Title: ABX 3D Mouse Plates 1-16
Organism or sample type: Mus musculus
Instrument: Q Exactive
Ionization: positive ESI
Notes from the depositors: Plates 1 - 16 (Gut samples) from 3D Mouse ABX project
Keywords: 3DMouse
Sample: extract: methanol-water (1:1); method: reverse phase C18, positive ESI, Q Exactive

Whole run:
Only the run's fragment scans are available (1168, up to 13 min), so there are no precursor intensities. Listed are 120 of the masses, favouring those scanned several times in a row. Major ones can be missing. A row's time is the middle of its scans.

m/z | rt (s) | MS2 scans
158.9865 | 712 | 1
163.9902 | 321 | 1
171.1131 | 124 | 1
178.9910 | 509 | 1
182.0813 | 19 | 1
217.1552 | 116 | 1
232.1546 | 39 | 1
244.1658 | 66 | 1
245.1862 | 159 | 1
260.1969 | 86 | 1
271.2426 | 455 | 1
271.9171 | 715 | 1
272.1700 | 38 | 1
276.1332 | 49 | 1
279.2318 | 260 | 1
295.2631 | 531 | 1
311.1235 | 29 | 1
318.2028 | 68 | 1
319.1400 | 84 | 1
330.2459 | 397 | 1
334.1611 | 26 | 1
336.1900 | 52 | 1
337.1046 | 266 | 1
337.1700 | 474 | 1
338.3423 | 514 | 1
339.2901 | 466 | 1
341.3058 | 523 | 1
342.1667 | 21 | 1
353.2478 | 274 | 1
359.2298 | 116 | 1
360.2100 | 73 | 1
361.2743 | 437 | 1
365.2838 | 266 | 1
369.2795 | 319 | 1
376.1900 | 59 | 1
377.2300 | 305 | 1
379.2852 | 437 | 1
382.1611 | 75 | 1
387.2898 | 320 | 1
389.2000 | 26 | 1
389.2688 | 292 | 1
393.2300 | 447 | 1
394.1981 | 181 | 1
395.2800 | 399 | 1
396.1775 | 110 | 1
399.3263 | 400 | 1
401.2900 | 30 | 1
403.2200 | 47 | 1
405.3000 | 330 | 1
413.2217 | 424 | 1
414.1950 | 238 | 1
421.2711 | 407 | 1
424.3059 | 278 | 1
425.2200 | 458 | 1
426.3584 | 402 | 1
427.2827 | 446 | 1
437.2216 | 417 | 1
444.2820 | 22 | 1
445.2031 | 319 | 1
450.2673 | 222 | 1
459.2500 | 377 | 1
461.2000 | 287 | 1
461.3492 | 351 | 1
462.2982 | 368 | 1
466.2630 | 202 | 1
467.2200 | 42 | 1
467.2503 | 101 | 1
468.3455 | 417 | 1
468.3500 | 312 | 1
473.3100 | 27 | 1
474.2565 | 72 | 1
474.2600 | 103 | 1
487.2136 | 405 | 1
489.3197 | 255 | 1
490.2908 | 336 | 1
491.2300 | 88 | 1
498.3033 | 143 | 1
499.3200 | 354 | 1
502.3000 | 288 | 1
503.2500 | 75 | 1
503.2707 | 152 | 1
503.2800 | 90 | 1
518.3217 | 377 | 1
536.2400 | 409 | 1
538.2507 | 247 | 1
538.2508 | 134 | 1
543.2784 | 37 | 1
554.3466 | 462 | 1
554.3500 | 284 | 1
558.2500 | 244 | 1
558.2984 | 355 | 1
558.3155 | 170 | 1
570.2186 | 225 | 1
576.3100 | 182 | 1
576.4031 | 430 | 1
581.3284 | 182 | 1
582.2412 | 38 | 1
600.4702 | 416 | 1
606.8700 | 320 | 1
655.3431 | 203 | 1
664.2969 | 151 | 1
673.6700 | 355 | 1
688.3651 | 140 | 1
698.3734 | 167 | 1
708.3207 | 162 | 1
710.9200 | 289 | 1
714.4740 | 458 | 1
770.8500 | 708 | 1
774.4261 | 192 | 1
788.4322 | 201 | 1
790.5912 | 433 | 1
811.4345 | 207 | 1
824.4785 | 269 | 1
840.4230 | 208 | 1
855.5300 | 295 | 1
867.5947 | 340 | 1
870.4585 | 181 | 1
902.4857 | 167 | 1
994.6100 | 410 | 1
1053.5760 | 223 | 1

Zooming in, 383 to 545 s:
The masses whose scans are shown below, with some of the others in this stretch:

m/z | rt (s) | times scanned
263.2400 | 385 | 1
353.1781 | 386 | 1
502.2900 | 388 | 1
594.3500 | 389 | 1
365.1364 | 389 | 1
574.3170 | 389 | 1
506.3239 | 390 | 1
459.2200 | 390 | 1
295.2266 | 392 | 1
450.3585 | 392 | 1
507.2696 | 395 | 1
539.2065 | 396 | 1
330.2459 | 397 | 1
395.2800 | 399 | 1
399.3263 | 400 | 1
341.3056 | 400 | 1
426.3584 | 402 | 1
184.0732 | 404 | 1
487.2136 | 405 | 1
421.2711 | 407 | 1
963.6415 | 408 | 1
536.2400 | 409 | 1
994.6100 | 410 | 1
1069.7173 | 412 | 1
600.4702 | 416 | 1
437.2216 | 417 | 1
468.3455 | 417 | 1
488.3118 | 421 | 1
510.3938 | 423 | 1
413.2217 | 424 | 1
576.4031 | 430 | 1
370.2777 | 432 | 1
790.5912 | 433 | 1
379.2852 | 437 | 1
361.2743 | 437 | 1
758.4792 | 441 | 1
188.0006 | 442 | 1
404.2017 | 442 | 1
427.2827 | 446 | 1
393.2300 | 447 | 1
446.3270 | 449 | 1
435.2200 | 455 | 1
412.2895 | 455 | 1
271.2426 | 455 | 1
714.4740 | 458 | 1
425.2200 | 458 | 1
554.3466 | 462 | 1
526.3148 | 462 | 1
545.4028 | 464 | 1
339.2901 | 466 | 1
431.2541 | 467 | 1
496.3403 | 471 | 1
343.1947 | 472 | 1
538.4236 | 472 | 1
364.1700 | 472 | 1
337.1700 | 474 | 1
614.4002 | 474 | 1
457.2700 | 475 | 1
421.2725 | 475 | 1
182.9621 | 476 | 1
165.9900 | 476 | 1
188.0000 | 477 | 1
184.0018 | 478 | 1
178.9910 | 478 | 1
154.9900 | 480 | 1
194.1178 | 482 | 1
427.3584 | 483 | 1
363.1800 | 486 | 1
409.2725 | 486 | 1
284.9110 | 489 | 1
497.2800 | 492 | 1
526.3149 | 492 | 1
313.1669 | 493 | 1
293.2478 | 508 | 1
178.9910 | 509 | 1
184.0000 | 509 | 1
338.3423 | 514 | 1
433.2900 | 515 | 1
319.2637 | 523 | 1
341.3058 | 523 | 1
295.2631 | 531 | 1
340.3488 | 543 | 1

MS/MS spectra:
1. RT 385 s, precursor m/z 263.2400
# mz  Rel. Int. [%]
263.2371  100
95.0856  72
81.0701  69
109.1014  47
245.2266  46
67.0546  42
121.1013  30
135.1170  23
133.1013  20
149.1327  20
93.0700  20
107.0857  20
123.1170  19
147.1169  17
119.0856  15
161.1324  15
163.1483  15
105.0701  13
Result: Best ion formula, uncertain: C18H31O+.
Assigned peaks: 263.2371 = precursor; 245.2266 = C18H29+ (H2O lost); 163.1483 = C12H19+ (C6H12O lost); 161.1324 = C12H17+ (C6H14O lost); 149.1327 = C11H17+ (C7H14O lost); 147.1169 = C11H15+ (C7H16O lost); 135.1170 = C10H15+ (C8H16O lost); 133.1013 = C10H13+ (C8H18O lost); 123.1170 = C9H15+ (C9H16O lost); 121.1013 = C9H13+ (C9H18O lost); 119.0856 = C9H11+ (C9H20O lost); 109.1014 = C8H13+ (C10H18O lost); 107.0857 = C8H11+ (C10H20O lost); 105.0701 = C8H9+ (C10H22O lost); 95.0856 = C7H11+ (C11H20O lost); 93.0700 = C7H9+ (C11H22O lost); 81.0701 = C6H9+ (C12H22O lost); 67.0546 = C5H7+ (C13H24O lost)

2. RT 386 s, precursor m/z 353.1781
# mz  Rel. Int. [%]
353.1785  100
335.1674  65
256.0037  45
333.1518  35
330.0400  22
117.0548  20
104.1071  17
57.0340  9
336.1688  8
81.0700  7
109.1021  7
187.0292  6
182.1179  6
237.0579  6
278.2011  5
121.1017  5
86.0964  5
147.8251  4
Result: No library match. No formula scored well. Losses from the precursor: H2O to 335.1674. By mass alone: 121.1017 C9H13+, 117.0548 C5H9O3+, 104.1071 C5H14NO+, 86.0964 C5H12N+, 81.0700 C6H9+, 57.0340 C3H5O+.

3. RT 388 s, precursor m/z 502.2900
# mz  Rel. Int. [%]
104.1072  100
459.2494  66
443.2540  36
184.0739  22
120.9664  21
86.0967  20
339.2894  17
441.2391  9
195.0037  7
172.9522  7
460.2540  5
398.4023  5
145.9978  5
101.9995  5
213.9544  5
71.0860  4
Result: Probably LPE 18:1, C23H46NO7P, as [M+Na]+.
Assigned peaks: 459.2494 = C21H41NaO7P+ (C2H5N lost); 443.2540 = C21H41NaO6P+ (C2H5NO lost); 441.2391 = C21H39NaO6P+ (C2H7NO lost); 339.2894 = C21H39O3+ (C2H7NNaO4P lost); 195.0037 = C3H9NaO6P+; 145.9978 = C2H6NNaO3P+; 104.1072 = C5H14NO+; 86.0967 = C5H12N+; 71.0860 = C5H11+

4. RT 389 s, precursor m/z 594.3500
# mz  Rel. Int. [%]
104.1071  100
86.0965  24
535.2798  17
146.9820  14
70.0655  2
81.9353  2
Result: A weak lead: LPC 22:4, C30H54NO7P, [M+Na]+.
Assigned peaks: 535.2798 = C27H45NaO7P+ (C3H9N lost); 146.9820 = C2H5NaO4P+; 104.1071 = C5H14NO+; 86.0965 = C5H12N+

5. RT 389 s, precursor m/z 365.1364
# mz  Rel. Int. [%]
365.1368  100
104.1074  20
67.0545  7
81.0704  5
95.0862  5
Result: Best ion formula, uncertain: C20H22NaO5+. A better scan would help confirm this.

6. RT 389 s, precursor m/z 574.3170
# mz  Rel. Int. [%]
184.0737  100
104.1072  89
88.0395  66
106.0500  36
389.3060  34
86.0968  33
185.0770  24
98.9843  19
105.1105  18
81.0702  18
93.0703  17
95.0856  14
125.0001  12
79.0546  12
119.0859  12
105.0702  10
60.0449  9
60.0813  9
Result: Probably LPS 22:4, C28H48NO9P, as [M+H]+.
Assigned peaks: 389.3060 = C25H41O3+ (C3H8NO6P lost); 184.0737 = C5H15NO4P+; 125.0001 = C2H6O4P+; 119.0859 = C9H11+; 106.0500 = C3H8NO3+; 105.0702 = C8H9+; 104.1072 = C5H14NO+; 98.9843 = H4O4P+; 95.0856 = C7H11+; 93.0703 = C7H9+; 88.0395 = C3H6NO2+; 86.0968 = C5H12N+; 81.0702 = C6H9+; 79.0546 = C6H7+; 60.0813 = C3H10N+; 60.0449 = C2H6NO+

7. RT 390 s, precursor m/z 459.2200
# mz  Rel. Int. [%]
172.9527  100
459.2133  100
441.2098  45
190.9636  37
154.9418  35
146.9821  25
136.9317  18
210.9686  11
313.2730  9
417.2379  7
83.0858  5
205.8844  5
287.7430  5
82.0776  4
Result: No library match. No formula scored well. Losses from the precursor: H2O to 441.2098. By mass alone: 83.0858 C6H11+.

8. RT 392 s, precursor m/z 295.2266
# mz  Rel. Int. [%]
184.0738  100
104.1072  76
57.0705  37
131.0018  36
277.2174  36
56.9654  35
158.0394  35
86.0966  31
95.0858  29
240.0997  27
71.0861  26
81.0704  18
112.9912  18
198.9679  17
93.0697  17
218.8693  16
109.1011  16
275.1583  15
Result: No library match. No formula scored well. Losses from the precursor: H2O to 277.2174. By mass alone: 109.1011 C8H13+, 104.1072 C5H14NO+, 95.0858 C7H11+, 93.0697 C7H9+, 86.0966 C5H12N+, 81.0704 C6H9+, 71.0861 C5H11+, 57.0705 C4H9+.

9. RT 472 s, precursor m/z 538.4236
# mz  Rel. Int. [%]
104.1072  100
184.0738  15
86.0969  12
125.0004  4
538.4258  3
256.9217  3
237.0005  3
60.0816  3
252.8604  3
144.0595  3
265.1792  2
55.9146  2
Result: C28H61NO6P+; most likely C28H60NO6P as [M+H]+. No structure assigned.
Assigned peaks: 538.4258 = precursor; 184.0738 = C5H15NO4P+; 104.1072 = C5H14NO+; 86.0969 = C5H12N+

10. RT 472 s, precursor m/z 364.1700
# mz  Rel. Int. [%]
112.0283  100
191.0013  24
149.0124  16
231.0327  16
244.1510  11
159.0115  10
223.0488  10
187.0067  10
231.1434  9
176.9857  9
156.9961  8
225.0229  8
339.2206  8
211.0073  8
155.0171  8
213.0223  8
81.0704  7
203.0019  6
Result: Likely calcium adduct ion: CaC16H33O4Cl+.

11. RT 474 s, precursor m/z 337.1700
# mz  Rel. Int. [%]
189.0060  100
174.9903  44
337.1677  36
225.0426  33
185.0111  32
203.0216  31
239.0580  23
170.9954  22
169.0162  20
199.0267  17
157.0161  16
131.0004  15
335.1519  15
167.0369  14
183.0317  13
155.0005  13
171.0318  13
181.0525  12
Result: Likely nickel adduct ion: NiC15H35O2S+.

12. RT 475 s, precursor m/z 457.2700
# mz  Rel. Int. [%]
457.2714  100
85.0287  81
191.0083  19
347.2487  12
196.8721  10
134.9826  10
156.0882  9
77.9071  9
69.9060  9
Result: Best ion formula, uncertain: C22H43NaO6P+.
Possible structures for C22H43O6P [M+Na]+ (probability): CCCCCCCCCCCCCCCCCC(=O)OCC1COP(=O)(OC)O1 (in silico) 0.10; not listed 0.90
Assigned peaks: 457.2714 = precursor; 191.0083 = C4H9NaO5P+; 134.9826 = CH5NaO4P+; 85.0287 = C4H5O2+

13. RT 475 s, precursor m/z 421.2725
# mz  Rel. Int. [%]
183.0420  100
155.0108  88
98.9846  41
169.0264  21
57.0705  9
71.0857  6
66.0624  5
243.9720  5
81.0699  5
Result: Best ion formula, uncertain: C21H42O6P+.
Assigned peaks: 183.0420 = C5H12O5P+; 169.0264 = C4H10O5P+; 155.0108 = C3H8O5P+; 98.9846 = H4O4P+; 81.0699 = C6H9+; 71.0857 = C5H11+; 57.0705 = C4H9+

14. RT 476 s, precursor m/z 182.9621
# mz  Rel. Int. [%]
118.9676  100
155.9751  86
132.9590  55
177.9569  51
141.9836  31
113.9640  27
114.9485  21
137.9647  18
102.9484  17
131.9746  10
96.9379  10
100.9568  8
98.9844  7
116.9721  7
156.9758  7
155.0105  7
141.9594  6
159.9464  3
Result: Reads as inorganic or metal-containing ion.

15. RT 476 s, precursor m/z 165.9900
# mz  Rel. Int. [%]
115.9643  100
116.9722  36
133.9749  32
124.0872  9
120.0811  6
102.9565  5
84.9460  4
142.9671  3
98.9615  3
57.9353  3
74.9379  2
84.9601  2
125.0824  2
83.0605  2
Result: Reads as inorganic or metal-containing ion.

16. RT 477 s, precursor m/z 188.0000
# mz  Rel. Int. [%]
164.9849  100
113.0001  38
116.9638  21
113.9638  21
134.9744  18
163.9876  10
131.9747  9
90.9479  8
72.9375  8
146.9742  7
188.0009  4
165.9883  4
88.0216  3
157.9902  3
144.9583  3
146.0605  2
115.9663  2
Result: Reads as inorganic or metal-containing ion.

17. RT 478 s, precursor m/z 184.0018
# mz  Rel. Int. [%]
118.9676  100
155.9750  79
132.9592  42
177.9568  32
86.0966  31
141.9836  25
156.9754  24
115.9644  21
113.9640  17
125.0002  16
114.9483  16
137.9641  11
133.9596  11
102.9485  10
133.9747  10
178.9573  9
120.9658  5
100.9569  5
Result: Reads as inorganic or metal-containing ion.

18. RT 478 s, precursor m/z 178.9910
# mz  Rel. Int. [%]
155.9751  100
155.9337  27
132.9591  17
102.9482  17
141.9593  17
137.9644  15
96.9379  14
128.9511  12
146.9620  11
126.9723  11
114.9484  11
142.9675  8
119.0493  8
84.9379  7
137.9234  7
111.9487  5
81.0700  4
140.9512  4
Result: Reads as inorganic or metal-containing ion.

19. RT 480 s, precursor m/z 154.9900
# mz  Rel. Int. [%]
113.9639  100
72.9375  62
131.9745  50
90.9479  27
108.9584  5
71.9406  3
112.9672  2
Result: Reads as inorganic or metal-containing ion.

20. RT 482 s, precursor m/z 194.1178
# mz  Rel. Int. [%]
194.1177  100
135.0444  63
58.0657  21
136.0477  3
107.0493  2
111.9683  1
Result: [M]+ of C11H16NO2; best candidate, uncertain: (4-carboxyphenyl)methyl-trimethylazanium, C[N+](C)(C)Cc1ccc(C(=O)O)cc1.
Possible structures for C11H16NO2 [M]+ (probability): (4-carboxyphenyl)methyl-trimethylazanium, C[N+](C)(C)Cc1ccc(C(=O)O)cc1 0.58; (3-carboxyphenyl)methyl-trimethylazanium, C[N+](C)(C)Cc1cccc(C(=O)O)c1 0.06; not listed 0.36
Assigned peaks: 194.1177 = precursor; 135.0444 = C8H7O2+ (C3H9N lost); 58.0657 = C3H8N+ (C8H8O2 lost)

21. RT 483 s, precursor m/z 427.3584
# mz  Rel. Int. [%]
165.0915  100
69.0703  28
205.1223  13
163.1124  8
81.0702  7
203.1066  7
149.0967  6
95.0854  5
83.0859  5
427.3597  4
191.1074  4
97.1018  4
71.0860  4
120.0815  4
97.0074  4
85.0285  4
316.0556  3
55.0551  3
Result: C29H47O2+; most likely C29H46O2 as [M+H]+. No structure assigned.
Possible structures for C29H46O2 [M+H]+ (probability): CC(C)=CCCC(C)=CCCC(C)CCCC1(C)CCc2c(C)c(O)c(C)c(C)c2O1 0.48; not listed 0.52
Assigned peaks: 427.3597 = precursor; 205.1223 = C13H17O2+; 203.1066 = C13H15O2+; 191.1074 = C12H15O2+; 165.0915 = C10H13O2+; 163.1124 = C11H15O+; 149.0967 = C10H13O+; 97.1018 = C7H13+; 95.0854 = C7H11+; 83.0859 = C6H11+; 81.0702 = C6H9+; 69.0703 = C5H9+

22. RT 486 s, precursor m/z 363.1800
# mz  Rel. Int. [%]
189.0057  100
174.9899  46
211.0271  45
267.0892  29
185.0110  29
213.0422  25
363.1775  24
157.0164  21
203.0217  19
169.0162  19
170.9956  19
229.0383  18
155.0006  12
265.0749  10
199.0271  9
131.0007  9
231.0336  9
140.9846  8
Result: Reads as metal adduct ion.

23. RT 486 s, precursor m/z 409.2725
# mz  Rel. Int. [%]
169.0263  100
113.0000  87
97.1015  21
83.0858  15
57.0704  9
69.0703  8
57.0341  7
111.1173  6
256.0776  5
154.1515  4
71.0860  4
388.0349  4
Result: C20H42O6P+; most likely C20H41O6P as [M+H]+. No structure assigned.
Possible structures for C20H41O6P [M+H]+ (probability): CCCCCCCCCCCCCCCC1OCC(COP(=O)(O)OC)O1 (in silico) 0.19; not listed 0.81
Assigned peaks: 169.0263 = C4H10O5P+; 113.0000 = CH6O4P+; 111.1173 = C8H15+; 97.1015 = C7H13+; 83.0858 = C6H11+; 69.0703 = C5H9+; 57.0704 = C4H9+; 57.0341 = C3H5O+

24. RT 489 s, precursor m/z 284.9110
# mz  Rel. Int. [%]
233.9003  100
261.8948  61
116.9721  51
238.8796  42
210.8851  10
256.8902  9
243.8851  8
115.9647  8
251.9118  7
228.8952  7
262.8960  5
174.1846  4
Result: Reads as inorganic or metal-containing ion.

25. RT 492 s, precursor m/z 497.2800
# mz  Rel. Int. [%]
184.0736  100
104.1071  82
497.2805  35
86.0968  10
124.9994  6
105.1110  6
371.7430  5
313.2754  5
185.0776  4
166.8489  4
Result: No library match. No formula scored well. By mass alone: 104.1071 C5H14NO+, 86.0968 C5H12N+.

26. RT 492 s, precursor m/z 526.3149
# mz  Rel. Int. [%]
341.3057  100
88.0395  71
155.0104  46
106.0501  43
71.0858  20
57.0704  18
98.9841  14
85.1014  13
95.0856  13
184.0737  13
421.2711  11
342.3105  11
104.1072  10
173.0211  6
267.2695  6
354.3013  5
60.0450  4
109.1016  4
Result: A weak lead: LPS 18:0, C24H48NO9P, [M+H]+.
Assigned peaks: 421.2711 = C21H42O6P+ (C3H7NO3 lost); 354.3013 = C21H40NO3+ (C3H9O6P lost); 341.3057 = C21H41O3+ (C3H8NO6P lost); 267.2695 = C18H35O+; 184.0737 = C5H15NO4P+; 173.0211 = C3H10O6P+; 155.0104 = C3H8O5P+; 109.1016 = C8H13+; 106.0501 = C3H8NO3+; 104.1072 = C5H14NO+; 98.9841 = H4O4P+; 95.0856 = C7H11+; 88.0395 = C3H6NO2+; 85.1014 = C6H13+; 71.0858 = C5H11+; 60.0450 = C2H6NO+; 57.0704 = C4H9+

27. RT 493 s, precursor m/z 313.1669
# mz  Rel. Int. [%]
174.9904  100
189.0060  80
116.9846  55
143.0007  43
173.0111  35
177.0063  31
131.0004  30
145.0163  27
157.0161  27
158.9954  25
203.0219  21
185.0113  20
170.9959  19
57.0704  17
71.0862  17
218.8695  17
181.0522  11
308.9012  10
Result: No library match. No formula scored well. By mass alone: 71.0862 C5H11+, 57.0704 C4H9+.

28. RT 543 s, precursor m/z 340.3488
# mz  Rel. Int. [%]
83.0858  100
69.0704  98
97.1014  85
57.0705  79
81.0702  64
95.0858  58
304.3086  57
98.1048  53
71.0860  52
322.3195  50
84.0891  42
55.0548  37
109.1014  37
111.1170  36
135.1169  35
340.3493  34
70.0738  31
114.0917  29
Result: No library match. No formula scored well. By mass alone: 135.1169 C10H15+, 114.0917 C6H12NO+, 111.1170 C8H15+, 109.1014 C8H13+, 97.1014 C7H13+, 95.0858 C7H11+, 83.0858 C6H11+, 81.0702 C6H9+, 71.0860 C5H11+, 69.0704 C5H9+, 57.0705 C4H9+, 55.0548 C4H7+.

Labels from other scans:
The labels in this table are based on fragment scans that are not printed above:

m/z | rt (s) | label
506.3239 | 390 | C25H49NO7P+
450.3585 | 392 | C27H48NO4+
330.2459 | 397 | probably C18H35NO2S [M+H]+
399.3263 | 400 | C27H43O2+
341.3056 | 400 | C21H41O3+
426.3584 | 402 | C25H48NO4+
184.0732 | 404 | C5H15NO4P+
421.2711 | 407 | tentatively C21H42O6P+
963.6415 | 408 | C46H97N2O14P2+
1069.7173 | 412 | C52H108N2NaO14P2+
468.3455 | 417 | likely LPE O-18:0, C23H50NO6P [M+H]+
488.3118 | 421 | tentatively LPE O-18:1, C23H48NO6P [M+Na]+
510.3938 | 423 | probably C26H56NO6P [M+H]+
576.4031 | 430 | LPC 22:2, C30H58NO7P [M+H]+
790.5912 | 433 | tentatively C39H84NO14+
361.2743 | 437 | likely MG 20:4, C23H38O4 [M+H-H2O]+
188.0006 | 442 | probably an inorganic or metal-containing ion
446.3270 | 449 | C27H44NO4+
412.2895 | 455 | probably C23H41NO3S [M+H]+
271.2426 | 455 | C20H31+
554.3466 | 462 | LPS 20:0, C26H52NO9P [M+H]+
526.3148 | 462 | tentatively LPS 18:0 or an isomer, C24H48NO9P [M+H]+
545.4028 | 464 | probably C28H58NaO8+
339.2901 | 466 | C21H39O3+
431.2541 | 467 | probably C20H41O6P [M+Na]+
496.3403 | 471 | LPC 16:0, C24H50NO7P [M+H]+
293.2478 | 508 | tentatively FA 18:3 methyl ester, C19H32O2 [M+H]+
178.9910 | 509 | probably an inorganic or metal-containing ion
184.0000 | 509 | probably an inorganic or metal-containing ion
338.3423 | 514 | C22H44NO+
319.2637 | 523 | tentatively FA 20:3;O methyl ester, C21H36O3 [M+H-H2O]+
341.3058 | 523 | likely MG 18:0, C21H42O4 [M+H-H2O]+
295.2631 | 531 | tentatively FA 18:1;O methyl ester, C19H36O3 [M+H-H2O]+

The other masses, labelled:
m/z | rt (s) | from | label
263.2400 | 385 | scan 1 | tentatively C18H31O+
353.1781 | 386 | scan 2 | not assigned
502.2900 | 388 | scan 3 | likely LPE 18:1, C23H46NO7P [M+Na]+
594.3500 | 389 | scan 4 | tentatively LPC 22:4, C30H54NO7P [M+Na]+
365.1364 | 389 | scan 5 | tentatively C20H22NaO5+
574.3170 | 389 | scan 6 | likely LPS 22:4, C28H48NO9P [M+H]+
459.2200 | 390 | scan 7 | not assigned
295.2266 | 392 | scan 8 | not assigned
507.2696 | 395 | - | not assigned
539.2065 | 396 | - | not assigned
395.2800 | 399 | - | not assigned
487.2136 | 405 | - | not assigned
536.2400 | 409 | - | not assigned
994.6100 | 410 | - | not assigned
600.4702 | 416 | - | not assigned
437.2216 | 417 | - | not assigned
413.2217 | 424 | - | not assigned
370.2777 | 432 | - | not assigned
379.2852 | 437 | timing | probably [M+H]+ of the molecule that gives 361.2743 (likely MG 20:4)
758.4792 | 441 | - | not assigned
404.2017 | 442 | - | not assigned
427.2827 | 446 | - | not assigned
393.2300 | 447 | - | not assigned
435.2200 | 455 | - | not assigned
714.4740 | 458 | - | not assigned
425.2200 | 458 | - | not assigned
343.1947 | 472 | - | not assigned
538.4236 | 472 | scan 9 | probably C28H60NO6P [M+H]+
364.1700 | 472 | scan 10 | probably a calcium adduct ion
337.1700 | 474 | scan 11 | probably a nickel adduct ion
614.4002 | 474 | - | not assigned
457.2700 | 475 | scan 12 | tentatively C22H43NaO6P+
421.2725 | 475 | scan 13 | tentatively C21H42O6P+
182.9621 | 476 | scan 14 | probably an inorganic or metal-containing ion
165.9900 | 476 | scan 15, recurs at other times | probably an inorganic or metal-containing ion (perhaps background, or a peak's tail)
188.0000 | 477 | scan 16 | probably an inorganic or metal-containing ion
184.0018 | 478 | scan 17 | probably an inorganic or metal-containing ion
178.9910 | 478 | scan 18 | probably an inorganic or metal-containing ion
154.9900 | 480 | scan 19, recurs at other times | probably an inorganic or metal-containing ion (perhaps background, or a peak's tail)
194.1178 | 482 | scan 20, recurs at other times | tentatively (4-carboxyphenyl)methyl-trimethylazanium, C11H16NO2 [M]+, usually a lab contaminant (perhaps background, or a peak's tail)
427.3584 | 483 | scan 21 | probably C29H46O2 [M+H]+
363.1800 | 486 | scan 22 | probably a metal adduct ion
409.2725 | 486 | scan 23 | probably C20H41O6P [M+H]+
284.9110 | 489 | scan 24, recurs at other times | probably an inorganic or metal-containing ion (perhaps background, or a peak's tail)
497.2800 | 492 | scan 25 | not assigned
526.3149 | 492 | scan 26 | tentatively LPS 18:0, C24H48NO9P [M+H]+
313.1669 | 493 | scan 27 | not assigned
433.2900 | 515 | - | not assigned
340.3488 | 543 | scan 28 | not assigned

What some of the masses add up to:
- At 437 s, 2 masses probably come from one molecule, likely MG 20:4 (C23H38O4): 361.2743 [M+H-H2O]+ and 379.2852 [M+H]+.